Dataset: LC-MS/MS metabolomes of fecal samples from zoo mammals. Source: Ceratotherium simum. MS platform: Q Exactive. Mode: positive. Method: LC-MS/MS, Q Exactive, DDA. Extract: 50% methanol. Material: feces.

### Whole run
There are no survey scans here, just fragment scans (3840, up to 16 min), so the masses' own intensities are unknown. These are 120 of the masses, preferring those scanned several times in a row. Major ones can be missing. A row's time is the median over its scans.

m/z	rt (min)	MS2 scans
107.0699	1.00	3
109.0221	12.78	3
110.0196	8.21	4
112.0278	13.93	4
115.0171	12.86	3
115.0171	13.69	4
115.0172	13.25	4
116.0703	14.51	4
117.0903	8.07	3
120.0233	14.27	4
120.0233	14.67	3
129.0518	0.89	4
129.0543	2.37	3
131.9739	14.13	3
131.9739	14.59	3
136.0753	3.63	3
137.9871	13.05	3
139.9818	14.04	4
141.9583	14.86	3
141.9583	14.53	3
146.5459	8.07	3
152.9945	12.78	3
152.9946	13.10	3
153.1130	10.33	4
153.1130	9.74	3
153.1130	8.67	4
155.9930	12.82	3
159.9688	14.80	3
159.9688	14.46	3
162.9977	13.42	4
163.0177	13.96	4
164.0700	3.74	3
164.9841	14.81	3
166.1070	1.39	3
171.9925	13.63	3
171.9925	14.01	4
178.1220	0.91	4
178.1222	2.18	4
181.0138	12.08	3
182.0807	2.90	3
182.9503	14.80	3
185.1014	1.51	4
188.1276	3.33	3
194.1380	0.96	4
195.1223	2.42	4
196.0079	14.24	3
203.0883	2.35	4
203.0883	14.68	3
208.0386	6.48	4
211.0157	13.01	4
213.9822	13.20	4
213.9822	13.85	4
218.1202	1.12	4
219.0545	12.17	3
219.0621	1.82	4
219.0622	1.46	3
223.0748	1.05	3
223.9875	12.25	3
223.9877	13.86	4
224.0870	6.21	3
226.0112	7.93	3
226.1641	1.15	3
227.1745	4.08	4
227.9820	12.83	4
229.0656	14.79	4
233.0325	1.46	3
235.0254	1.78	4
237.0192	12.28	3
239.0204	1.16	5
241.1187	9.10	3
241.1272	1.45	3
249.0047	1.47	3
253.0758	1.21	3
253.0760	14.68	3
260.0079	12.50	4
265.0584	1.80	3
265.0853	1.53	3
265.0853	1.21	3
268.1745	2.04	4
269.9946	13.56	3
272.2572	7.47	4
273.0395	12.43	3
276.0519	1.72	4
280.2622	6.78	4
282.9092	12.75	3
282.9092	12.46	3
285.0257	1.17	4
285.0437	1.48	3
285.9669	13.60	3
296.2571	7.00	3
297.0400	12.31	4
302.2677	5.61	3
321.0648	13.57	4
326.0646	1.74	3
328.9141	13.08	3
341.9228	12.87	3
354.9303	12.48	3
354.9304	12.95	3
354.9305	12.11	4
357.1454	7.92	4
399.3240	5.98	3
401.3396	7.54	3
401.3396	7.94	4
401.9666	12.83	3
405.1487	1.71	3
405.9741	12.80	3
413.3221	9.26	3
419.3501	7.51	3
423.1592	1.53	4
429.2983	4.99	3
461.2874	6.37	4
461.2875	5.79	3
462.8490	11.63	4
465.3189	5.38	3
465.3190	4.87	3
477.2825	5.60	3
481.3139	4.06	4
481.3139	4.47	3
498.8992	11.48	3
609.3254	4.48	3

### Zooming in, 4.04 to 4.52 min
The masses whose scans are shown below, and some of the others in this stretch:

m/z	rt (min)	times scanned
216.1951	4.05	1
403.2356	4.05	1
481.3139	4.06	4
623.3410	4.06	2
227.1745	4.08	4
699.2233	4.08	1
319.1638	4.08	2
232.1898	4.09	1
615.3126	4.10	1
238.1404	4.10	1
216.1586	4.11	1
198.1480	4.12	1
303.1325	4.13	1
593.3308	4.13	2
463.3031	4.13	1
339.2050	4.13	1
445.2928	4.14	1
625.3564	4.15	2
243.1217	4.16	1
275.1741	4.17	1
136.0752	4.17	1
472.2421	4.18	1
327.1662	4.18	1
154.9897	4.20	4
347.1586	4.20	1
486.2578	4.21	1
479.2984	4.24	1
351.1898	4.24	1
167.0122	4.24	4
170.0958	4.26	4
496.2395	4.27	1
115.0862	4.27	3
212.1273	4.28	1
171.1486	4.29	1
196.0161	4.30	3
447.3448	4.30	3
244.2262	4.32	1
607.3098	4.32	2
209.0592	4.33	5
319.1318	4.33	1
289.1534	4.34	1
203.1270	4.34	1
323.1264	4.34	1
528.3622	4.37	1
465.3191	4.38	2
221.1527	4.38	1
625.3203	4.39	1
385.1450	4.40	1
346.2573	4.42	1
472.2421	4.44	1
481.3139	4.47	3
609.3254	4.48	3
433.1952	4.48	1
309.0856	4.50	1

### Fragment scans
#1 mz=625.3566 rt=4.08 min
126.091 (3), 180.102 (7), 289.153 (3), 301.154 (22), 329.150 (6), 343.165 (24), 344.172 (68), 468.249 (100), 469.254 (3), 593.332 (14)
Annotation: Ion C34H49N4O7+, likely [M+H]+ of C34H48N4O7; structure open. (p = 0.97). Class: Tetrapyrroles and derivatives.
Assigned peaks: 593.332: C33H45N4O6+ (loss of CH4O) | 468.249: C26H34N3O5+ (loss of C8H15NO2) | 344.172: C19H24N2O4+• | 343.165: C19H23N2O4+ | 329.150: C18H21N2O4+ | 301.154: C17H21N2O3+ | 180.102: C10H14NO2+

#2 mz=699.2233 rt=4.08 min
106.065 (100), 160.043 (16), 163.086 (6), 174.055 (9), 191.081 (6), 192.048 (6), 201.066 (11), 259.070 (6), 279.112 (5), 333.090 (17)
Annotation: Ion formula C32H39N6O8S2+; adduct and structure open. (p = 0.99).
Assigned peaks: 192.048: C10H10NOS+ | 191.081: C10H11N2O2+ | 174.055: C10H8NO2+ | 163.086: C9H11N2O+ | 160.043: C6H10NO2S+ | 106.065: C7H8N+

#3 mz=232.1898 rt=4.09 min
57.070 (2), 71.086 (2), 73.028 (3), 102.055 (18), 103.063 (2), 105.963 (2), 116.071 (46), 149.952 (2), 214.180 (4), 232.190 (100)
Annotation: Ion formula C12H26NO3+; adduct and structure open. (p = 0.99).
Assigned peaks: 232.190: C12H26NO3+ (precursor) | 214.180: C12H24NO2+ (loss of H2O) | 116.071: C5H10NO2+ (loss of C7H16O) | 102.055: C4H8NO2+ (loss of C8H18O) | 73.028: C3H5O2+ (loss of C9H21NO) | 71.086: C5H11+ (loss of C7H15NO3)

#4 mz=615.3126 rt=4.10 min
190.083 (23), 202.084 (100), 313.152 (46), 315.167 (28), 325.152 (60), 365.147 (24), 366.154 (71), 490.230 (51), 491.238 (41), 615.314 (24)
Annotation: Tentatively Urobilinogen, CCC1=C(C)C(Cc2[nH]c(Cc3[nH]c(CC4NC(=O)C(C)=C4CC)c(C)c3CCC(=O)O)c(CCC(=O)O)c2C)NC1=O (C33H44N4O6, [M+Na]+). (p = 0.63).
Ranked candidates for C33H44N4O6 [M+Na]+: Urobilinogen, CCC1=C(C)C(Cc2[nH]c(Cc3[nH]c(CC4NC(=O)C(C)=C4CC)c(C)c3CCC(=O)O)c(CCC(=O)O)c2C)NC1=O: 0.63 | CCC1=C(C)C(Cc2[nH]c(Cc3[nH]c(CC4NC(=O)C(CC)=C4C)c(C)c3CCC(=O)O)c(CCC(=O)O)c2C)NC1=O: 0.04 | not listed: 0.33
Assigned peaks: 615.314: C33H44N4NaO6+ (precursor) | 490.230: C26H33N3NaO5+ (loss of C7H11NO) | 315.167: C16H24N2NaO3+ | 313.152: C16H22N2NaO3+ | 202.084: C10H13NNaO2+ | 190.083: C9H13NNaO2+

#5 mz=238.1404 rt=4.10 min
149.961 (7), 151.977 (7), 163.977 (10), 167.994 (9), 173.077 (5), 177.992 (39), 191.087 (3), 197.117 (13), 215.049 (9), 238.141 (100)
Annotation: Ion formula C11H21NNaO3+; adduct and structure open. This ion alone may not settle the call.

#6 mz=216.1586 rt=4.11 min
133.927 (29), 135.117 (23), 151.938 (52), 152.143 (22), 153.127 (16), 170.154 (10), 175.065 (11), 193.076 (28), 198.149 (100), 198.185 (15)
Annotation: Ion C11H22NO3+, likely [M+H]+ of C11H21NO3; structure open. (p = 0.90).
Ranked candidates for C11H21NO3 [M+H]+: 11-amino-11-oxoundecanoic acid, NC(=O)CCCCCCCCCC(=O)O (in silico): 0.12 | not listed: 0.88
Assigned peaks: 198.149: C11H20NO2+ (loss of H2O) | 170.154: C10H20NO+ (loss of CH2O2) | 153.127: C10H17O+ (loss of CH5NO2) | 152.143: C10H18N+ (loss of CH2O2 + H2O) | 135.117: C10H15+

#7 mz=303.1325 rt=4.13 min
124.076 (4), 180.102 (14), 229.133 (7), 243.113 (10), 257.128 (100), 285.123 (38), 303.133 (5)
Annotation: Ion C16H19N2O4+, likely [M+H]+ of C16H18N2O4; structure open. (p = 0.92).
Ranked candidates for C16H18N2O4 [M+H]+: C=CC1=C(C)C(=CC2=C(C)C(CCC(=O)O)C(=O)N2)NC1=O: 0.17 | not listed: 0.83
Assigned peaks: 303.133: C16H19N2O4+ (precursor) | 285.123: C16H17N2O3+ (loss of H2O) | 257.128: C15H17N2O2+ (loss of CH2O2) | 243.113: C14H15N2O2+ (loss of C2H4O2) | 229.133: C14H17N2O+ (loss of C2H2O3) | 180.102: C10H14NO2+ (loss of C6H5NO2)

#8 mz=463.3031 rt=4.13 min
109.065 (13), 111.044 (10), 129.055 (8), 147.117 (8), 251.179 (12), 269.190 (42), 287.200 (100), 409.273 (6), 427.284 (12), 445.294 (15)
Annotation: Ion formula C27H43O6+; adduct and structure open. (p = 1.00).
Assigned peaks: 445.294: C27H41O5+ (loss of H2O) | 427.284: C27H39O4+ (loss of 2 H2O) | 409.273: C27H37O3+ (loss of 3 H2O) | 287.200: C19H27O2+ (loss of C8H16O4) | 269.190: C19H25O+ (loss of C8H18O5) | 251.179: C19H23+ | 147.117: C11H15+ | 129.055: C6H9O3+ | 111.044: C6H7O2+ | 109.065: C7H9O+

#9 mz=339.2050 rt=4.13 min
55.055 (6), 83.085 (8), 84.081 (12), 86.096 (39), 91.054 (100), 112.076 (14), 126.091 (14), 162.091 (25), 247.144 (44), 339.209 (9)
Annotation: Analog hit: Denatonium | CC[N+](CC)(CC(=O)Nc1c(C)cccc1C)Cc1ccccc1 | [M]+ | delta +13.9793 | +O -H2. That gives C21H27N2O2+. Suggests CH2 oxidized to a carbonyl. Treat the relationship as a lead only.
Assigned peaks: 339.209: C21H27N2O2+ (precursor) | 247.144: C14H19N2O2+ (loss of C7H8) | 162.091: C10H12NO+ (loss of C11H15NO) | 112.076: C6H10NO+ | 91.054: C7H7+ | 86.096: C5H12N+ | 84.081: C5H10N+

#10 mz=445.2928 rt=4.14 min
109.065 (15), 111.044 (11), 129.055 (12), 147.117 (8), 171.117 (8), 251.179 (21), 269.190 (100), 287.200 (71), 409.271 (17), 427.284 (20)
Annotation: Ion formula C27H41O5+; adduct and structure open. (p = 0.99).
Assigned peaks: 427.284: C27H39O4+ (loss of H2O) | 287.200: C19H27O2+ (loss of C8H14O3) | 269.190: C19H25O+ (loss of C8H16O4) | 251.179: C19H23+ (loss of C8H18O5) | 171.117: C13H15+ | 147.117: C11H15+ | 129.055: C6H9O3+ | 111.044: C6H7O2+ | 109.065: C7H9O+

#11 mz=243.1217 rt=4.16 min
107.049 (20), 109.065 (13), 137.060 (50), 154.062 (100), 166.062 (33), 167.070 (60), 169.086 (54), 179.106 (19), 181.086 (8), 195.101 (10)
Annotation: Ion C12H19O5+, likely [M+H]+ of C12H18O5; structure open. (p = 1.00).
Ranked candidates for C12H18O5 [M+H]+: COc1cc(C)cc(OC)c1OCC(O)CO (in silico): 0.12 | 3-(2,5-dimethoxy-4-methylphenoxy)propane-1,2-diol, COc1cc(OCC(O)CO)c(OC)cc1C: 0.03 | not listed: 0.85
Assigned peaks: 195.101: C11H15O3+ (loss of CH4O2) | 181.086: C10H13O3+ (loss of C2H6O2) | 179.106: C11H15O2+ (loss of CH2O2 + H2O) | 169.086: C9H13O3+ (loss of C3H6O2) | 167.070: C9H11O3+ (loss of C3H8O2) | 166.062: C9H10O3+• | 154.062: C8H10O3+• | 137.060: C8H9O2+ (loss of C4H10O3) | 109.065: C7H9O+ (loss of C5H10O4) | 107.049: C7H7O+ (loss of C5H12O4)

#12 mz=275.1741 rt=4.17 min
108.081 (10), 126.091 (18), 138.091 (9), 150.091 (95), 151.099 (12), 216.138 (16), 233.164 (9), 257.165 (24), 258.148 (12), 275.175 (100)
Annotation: Ion formula C16H23N2O2+; adduct and structure open. (p = 0.93).
Assigned peaks: 275.175: C16H23N2O2+ (precursor) | 258.148: C16H20NO2+ (loss of NH3) | 257.165: C16H21N2O+ (loss of H2O) | 233.164: C14H21N2O+ (loss of C2H2O) | 216.138: C14H18NO+ (loss of C2H5NO) | 151.099: C9H13NO+• | 150.091: C9H12NO+ (loss of C7H11NO) | 138.091: C8H12NO+ (loss of C8H11NO) | 126.091: C7H12NO+ (loss of C9H11NO) | 108.081: C7H10N+ (loss of C9H13NO2)

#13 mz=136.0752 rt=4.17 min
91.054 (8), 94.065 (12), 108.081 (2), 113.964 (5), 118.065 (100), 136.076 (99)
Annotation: Ion formula C8H10NO+; adduct and structure open. (p = 1.00).
Assigned peaks: 136.076: C8H10NO+ (precursor) | 118.065: C8H8N+ (loss of H2O) | 94.065: C6H8N+ (loss of C2H2O) | 91.054: C7H7+ (loss of CH3NO)

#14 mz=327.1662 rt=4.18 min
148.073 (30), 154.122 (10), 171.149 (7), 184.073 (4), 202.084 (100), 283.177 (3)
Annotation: Ion formula probably C17H24N2NaO3+. (p = 0.69).
Assigned peaks: 202.084: C10H13NNaO2+ (loss of C7H11NO) | 171.149: C9H19N2O+ (loss of C8H5NaO2) | 154.122: C9H16NO+ (loss of C8H8NNaO2) | 148.073: C7H11NNaO+ (loss of C10H13NO2)

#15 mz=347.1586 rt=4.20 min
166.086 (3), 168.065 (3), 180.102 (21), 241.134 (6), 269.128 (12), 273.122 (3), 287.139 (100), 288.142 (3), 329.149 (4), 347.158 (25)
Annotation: Ion formula probably C18H23N2O5+. A better scan would help confirm this. (p = 0.88).
Assigned peaks: 347.158: C18H23N2O5+ (precursor) | 287.139: C16H19N2O3+ (loss of C2H4O2) | 269.128: C16H17N2O2+ (loss of C2H6O3) | 241.134: C15H17N2O+ (loss of C3H6O4) | 180.102: C10H14NO2+ (loss of C8H9NO3)

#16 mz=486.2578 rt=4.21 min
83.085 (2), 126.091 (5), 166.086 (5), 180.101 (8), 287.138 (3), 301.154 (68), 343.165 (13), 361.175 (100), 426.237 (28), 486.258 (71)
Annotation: Ion formula probably C26H36N3O6+. (p = 0.50).
Assigned peaks: 486.258: C26H36N3O6+ (precursor) | 426.237: C24H32N3O4+ (loss of C2H4O2) | 361.175: C19H25N2O5+ (loss of C7H11NO) | 343.165: C19H23N2O4+ (loss of C7H13NO2) | 301.154: C17H21N2O3+ (loss of C9H15NO3) | 180.101: C10H14NO2+ | 166.086: C9H12NO2+ | 126.091: C7H12NO+

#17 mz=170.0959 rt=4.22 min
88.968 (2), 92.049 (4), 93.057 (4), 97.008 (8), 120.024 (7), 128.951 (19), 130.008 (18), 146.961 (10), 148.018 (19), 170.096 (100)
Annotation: Ion formula probably C12H12N+.

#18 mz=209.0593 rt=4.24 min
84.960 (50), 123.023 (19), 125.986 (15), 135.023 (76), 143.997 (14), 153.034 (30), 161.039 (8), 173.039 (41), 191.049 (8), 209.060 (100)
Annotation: Mass differences fit H2O to 191.049, 2 H2O to 173.039.

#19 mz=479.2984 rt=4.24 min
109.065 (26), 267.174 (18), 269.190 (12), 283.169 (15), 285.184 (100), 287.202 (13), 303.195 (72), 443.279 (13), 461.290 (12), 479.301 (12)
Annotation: Ion formula C27H43O7+; adduct and structure open. (p = 0.99).
Assigned peaks: 479.301: C27H43O7+ (precursor) | 461.290: C27H41O6+ (loss of H2O) | 443.279: C27H39O5+ (loss of 2 H2O) | 303.195: C19H27O3+ (loss of C8H16O4) | 285.184: C19H25O2+ (loss of C8H18O5) | 269.190: C19H25O+ | 109.065: C7H9O+

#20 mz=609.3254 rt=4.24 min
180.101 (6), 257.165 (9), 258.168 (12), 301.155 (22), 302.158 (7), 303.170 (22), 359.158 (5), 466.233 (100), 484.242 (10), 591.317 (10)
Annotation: Ion formula probably C33H45N4O7+. (p = 0.80).
Ranked candidates for C33H44N4O7 [M+H]+: CC=C1C(=O)NC(Cc2[nH]c(Cc3[nH]c(=CC4NC(=O)C(C)C4CC)c(=CO)c3CCC(=O)O)c(CCC(=O)O)c2C)C1C: 0.23 | C=CC1=C(C)C(Cc2[nH]c(Cc3[nH]c(CC4NC(=O)C(C)C4CCO)c(C)c3CCC(=O)O)c(CCC(=O)O)c2C)NC1=O: 0.18 | CCC1=C(C)C(Cc2[nH]c(Cc3[nH]c(C=C4NC(=O)C(C)C4CC)c(C)c3CCC(=O)O)c(CCC(=O)O)c2CO)NC1=O: 0.04 | COC(=O)C1CN(C(C)CO)C(=O)Cc2cc(NC(=O)Cc3ccccc3)ccc2OC1CN(C)C(=O)NC1CCCCC1 (in silico): 0.04 | not listed: 0.51
Assigned peaks: 591.317: C33H43N4O6+ (loss of H2O) | 484.242: C26H34N3O6+ (loss of C7H11NO) | 466.233: C26H32N3O5+ (loss of C7H13NO2) | 303.170: C17H23N2O3+ | 301.155: C17H21N2O3+ | 257.165: C16H21N2O+ | 180.101: C10H14NO2+

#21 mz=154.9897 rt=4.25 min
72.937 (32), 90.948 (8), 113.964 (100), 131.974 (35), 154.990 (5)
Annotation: Likely inorganic or metal-containing ion. (p = 0.80)

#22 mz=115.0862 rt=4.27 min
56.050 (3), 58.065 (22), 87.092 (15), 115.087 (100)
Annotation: Tentatively 1,3-Dimethyl-2-imidazolidinone, CN1CCN(C)C1=O (C5H10N2O, [M+H]+). (p = 0.68).
Ranked candidates for C5H10N2O [M+H]+: 1,3-Dimethyl-2-imidazolidinone, CN1CCN(C)C1=O: 0.68 | 1-methylpiperazin-2-one, CN1CCNCC1=O: 0.07 | not listed: 0.25
Assigned peaks: 115.087: C5H11N2O+ (precursor) | 87.092: C4H11N2+ (loss of CO) | 58.065: C3H8N+ (loss of C2H3NO) | 56.050: C3H6N+ (loss of C2H5NO)

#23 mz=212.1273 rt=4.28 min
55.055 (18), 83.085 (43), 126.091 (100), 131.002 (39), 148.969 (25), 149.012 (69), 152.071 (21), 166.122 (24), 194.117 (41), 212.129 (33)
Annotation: Ion formula C11H18NO3+; adduct and structure open. (p = 0.99).
Assigned peaks: 212.129: C11H18NO3+ (precursor) | 194.117: C11H16NO2+ (loss of H2O) | 166.122: C10H16NO+ (loss of CH2O2) | 152.071: C8H10NO2+ (loss of C3H8O) | 126.091: C7H12NO+ (loss of C4H6O2) | 83.085: C6H11+ (loss of C5H7NO3) | 55.055: C4H7+ (loss of C7H11NO3)

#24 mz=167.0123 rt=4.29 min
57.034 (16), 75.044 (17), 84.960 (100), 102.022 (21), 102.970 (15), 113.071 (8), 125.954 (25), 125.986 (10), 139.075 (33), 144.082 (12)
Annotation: Likely calcium adduct ion: CaC5H7N2O2+. (p = 0.60)

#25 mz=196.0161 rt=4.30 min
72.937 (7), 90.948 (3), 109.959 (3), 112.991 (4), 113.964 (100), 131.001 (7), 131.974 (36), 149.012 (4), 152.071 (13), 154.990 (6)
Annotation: Likely iron adduct ion: FeC6H10N3O+. (p = 0.86)

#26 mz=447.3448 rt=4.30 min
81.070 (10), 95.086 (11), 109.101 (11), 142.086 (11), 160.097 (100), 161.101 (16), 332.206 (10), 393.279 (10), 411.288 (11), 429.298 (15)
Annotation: Ion formula probably C28H47O4+. Some main peaks are unassigned, so the spectrum may be mixed.

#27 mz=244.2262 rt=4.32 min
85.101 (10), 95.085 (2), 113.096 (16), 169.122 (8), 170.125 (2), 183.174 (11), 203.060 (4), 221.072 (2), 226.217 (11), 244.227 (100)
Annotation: Ion C14H30NO2+, likely [M+H]+ of C14H29NO2; structure open. (p = 0.92).
Ranked candidates for C14H29NO2 [M+H]+: CCCCCCC(=O)CCCCCNCCO (in silico): 0.12 | not listed: 0.88
Assigned peaks: 244.227: C14H30NO2+ (precursor) | 226.217: C14H28NO+ (loss of H2O) | 183.174: C12H23O+ (loss of C2H7NO) | 113.096: C7H13O+ (loss of C7H17NO) | 95.085: C7H11+ | 85.101: C6H13+ (loss of C8H17NO2)

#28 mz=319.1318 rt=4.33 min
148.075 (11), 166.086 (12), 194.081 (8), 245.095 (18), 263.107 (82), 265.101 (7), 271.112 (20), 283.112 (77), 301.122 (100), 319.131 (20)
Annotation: Ion formula C21H19O3+; adduct and structure open. (p = 0.98).
Assigned peaks: 319.131: C21H19O3+ (precursor) | 301.122: C21H17O2+ (loss of H2O) | 283.112: C21H15O+ (loss of 2 H2O) | 271.112: C20H15O+ (loss of CH4O2) | 265.101: C21H13+ (loss of 3 H2O) | 263.107: C18H15O2+ (loss of C3H4O) | 245.095: C18H13O+ (loss of C3H6O2)

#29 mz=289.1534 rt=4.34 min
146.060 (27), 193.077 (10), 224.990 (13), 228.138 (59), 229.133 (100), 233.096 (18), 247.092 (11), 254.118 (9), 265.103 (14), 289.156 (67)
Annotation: Ion C16H21N2O3+, likely [M+H]+ of C16H20N2O3; structure open. (p = 0.84).
Assigned peaks: 289.156: C16H21N2O3+ (precursor) | 254.118: C16H16NO2+ (loss of H2O + NH3) | 229.133: C14H17N2O+ (loss of C2H4O2) | 228.138: C15H18NO+ (loss of CH3NO2) | 193.077: C13H9N2+ | 146.060: C9H8NO+ (loss of C7H13NO2)

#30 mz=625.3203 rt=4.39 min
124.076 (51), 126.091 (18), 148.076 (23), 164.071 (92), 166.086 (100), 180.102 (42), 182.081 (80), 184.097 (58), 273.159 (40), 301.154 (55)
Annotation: Ion C33H45N4O8+, likely [M+H]+ of C33H44N4O8; structure open. (p = 0.74).
Assigned peaks: 301.154: C17H21N2O3+ | 273.159: C16H21N2O2+ | 184.097: C9H14NO3+ | 182.081: C9H12NO3+ | 180.102: C10H14NO2+ | 166.086: C9H12NO2+ | 164.071: C9H10NO2+ | 148.076: C9H10NO+ | 126.091: C7H12NO+ | 124.076: C7H10NO+

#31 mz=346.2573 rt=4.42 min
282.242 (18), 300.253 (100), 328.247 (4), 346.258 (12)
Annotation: Ion formula C18H36NO5+; adduct and structure open. (p = 1.00).
Assigned peaks: 346.258: C18H36NO5+ (precursor) | 328.247: C18H34NO4+ (loss of H2O) | 300.253: C17H34NO3+ (loss of CH2O2) | 282.242: C17H32NO2+ (loss of CH2O2 + H2O)

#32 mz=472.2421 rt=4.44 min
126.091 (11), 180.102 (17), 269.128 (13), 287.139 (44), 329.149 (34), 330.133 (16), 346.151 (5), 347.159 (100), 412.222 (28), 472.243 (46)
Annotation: Ion C25H34N3O6+, likely [M+H]+ of C25H33N3O6; structure open. (p = 0.90).
Assigned peaks: 472.243: C25H34N3O6+ (precursor) | 412.222: C23H30N3O4+ (loss of C2H4O2) | 347.159: C18H23N2O5+ (loss of C7H11NO) | 330.133: C18H20NO5+ (loss of C7H14N2O) | 329.149: C18H21N2O4+ (loss of C7H13NO2) | 287.139: C16H19N2O3+ (loss of C9H15NO3) | 269.128: C16H17N2O2+ | 180.102: C10H14NO2+ | 126.091: C7H12NO+

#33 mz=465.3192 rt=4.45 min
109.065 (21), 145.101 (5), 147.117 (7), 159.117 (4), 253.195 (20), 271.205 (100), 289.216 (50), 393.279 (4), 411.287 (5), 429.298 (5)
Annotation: Ion formula C27H45O6+; adduct and structure open. (p = 0.99).
Assigned peaks: 429.298: C27H41O4+ (loss of 2 H2O) | 289.216: C19H29O2+ (loss of C8H16O4) | 271.205: C19H27O+ (loss of C8H18O5) | 253.195: C19H25+ | 147.117: C11H15+ | 145.101: C11H13+ | 109.065: C7H9O+

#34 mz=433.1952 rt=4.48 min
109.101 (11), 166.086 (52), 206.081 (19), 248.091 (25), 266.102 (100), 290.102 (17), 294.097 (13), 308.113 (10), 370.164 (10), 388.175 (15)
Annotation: Ion formula C22H29N2O7+; adduct and structure open. (p = 0.92).
Assigned peaks: 388.175: C21H26NO6+ (loss of CH3NO) | 370.164: C21H24NO5+ (loss of CH5NO2) | 308.113: C15H18NO6+ (loss of C7H11NO) | 294.097: C14H16NO6+ (loss of C8H13NO) | 290.102: C15H16NO5+ (loss of C7H13NO2) | 266.102: C13H16NO5+ (loss of C9H13NO2) | 248.091: C13H14NO4+ (loss of C9H15NO3) | 206.081: C11H12NO3+ | 166.086: C9H12NO2+ | 109.101: C8H13+

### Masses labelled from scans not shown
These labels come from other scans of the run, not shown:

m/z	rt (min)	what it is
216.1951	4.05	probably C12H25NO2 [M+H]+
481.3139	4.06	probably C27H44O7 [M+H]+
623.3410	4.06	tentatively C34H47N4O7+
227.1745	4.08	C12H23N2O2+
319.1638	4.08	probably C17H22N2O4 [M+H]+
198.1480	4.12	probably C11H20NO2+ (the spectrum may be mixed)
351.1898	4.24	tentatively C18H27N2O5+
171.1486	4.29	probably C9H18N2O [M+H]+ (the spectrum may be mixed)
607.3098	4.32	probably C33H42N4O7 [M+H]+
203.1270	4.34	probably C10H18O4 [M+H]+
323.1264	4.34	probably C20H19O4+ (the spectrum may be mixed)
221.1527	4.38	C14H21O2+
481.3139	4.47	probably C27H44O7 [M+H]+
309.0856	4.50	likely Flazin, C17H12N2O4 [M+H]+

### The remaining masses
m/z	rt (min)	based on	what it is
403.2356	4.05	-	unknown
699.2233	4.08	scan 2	C32H39N6O8S2+
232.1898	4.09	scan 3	C12H26NO3+
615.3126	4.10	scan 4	tentatively Urobilinogen, C33H44N4O6 [M+Na]+
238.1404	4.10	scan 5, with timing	probably [M+Na]+ of the molecule that gives 216.1586 (C11H21NO3)
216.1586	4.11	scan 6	probably C11H21NO3 [M+H]+
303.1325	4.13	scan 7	probably C16H18N2O4 [M+H]+
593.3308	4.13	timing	probably [M+H]+ of the molecule that gives 615.3126 (tentatively Urobilinogen)
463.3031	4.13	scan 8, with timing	probably [M+H-H2O]+ of the molecule that gives 481.3139 (C27H44O7)
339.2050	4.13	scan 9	C21H27N2O2+
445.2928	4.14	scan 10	C27H41O5+
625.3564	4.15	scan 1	probably C34H48N4O7 [M+H]+
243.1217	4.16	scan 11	probably C12H18O5 [M+H]+
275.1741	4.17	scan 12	C16H23N2O2+
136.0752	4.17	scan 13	C8H10NO+
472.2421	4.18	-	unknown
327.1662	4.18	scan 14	tentatively C17H24N2NaO3+
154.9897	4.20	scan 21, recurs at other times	probably an inorganic or metal-containing ion (perhaps background, or a peak's tail)
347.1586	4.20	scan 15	tentatively C18H23N2O5+
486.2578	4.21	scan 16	tentatively C26H36N3O6+
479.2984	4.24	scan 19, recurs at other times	C27H43O7+ (perhaps background, or a peak's tail)
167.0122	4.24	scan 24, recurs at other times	probably a calcium adduct ion (perhaps background, or a peak's tail)
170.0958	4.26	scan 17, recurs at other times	tentatively C12H12N+ (perhaps background, or a peak's tail)
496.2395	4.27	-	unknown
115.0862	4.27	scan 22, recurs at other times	tentatively 1,3-Dimethyl-2-imidazolidinone, C5H10N2O [M+H]+ (perhaps background, or a peak's tail)
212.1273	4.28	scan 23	C11H18NO3+
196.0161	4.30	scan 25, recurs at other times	probably an iron adduct ion (perhaps background, or a peak's tail)
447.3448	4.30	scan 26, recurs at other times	tentatively C28H47O4+ (the spectrum may be mixed) (perhaps background, or a peak's tail)
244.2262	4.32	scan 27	probably C14H29NO2 [M+H]+
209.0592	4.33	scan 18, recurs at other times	unknown (perhaps background, or a peak's tail)
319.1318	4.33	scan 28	C21H19O3+
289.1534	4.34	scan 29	probably C16H20N2O3 [M+H]+
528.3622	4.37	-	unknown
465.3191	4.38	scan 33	C27H45O6+
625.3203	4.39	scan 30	probably C33H44N4O8 [M+H]+
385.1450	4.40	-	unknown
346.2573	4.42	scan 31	C18H36NO5+
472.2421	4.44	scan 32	probably C25H33N3O6 [M+H]+
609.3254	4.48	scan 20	tentatively C33H45N4O7+
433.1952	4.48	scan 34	C22H29N2O7+

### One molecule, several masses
- At 4.06 min, 2 masses probably come from one molecule, C27H44O7: 481.3139 [M+H]+ and 463.3031 [M+H-H2O]+.
- At 4.10 min, 2 masses probably come from one molecule, tentatively Urobilinogen (C33H44N4O6): 615.3126 [M+Na]+ and 593.3308 [M+H]+.
- At 4.11 min, 2 masses probably come from one molecule, C11H21NO3: 216.1586 [M+H]+ and 238.1404 [M+Na]+.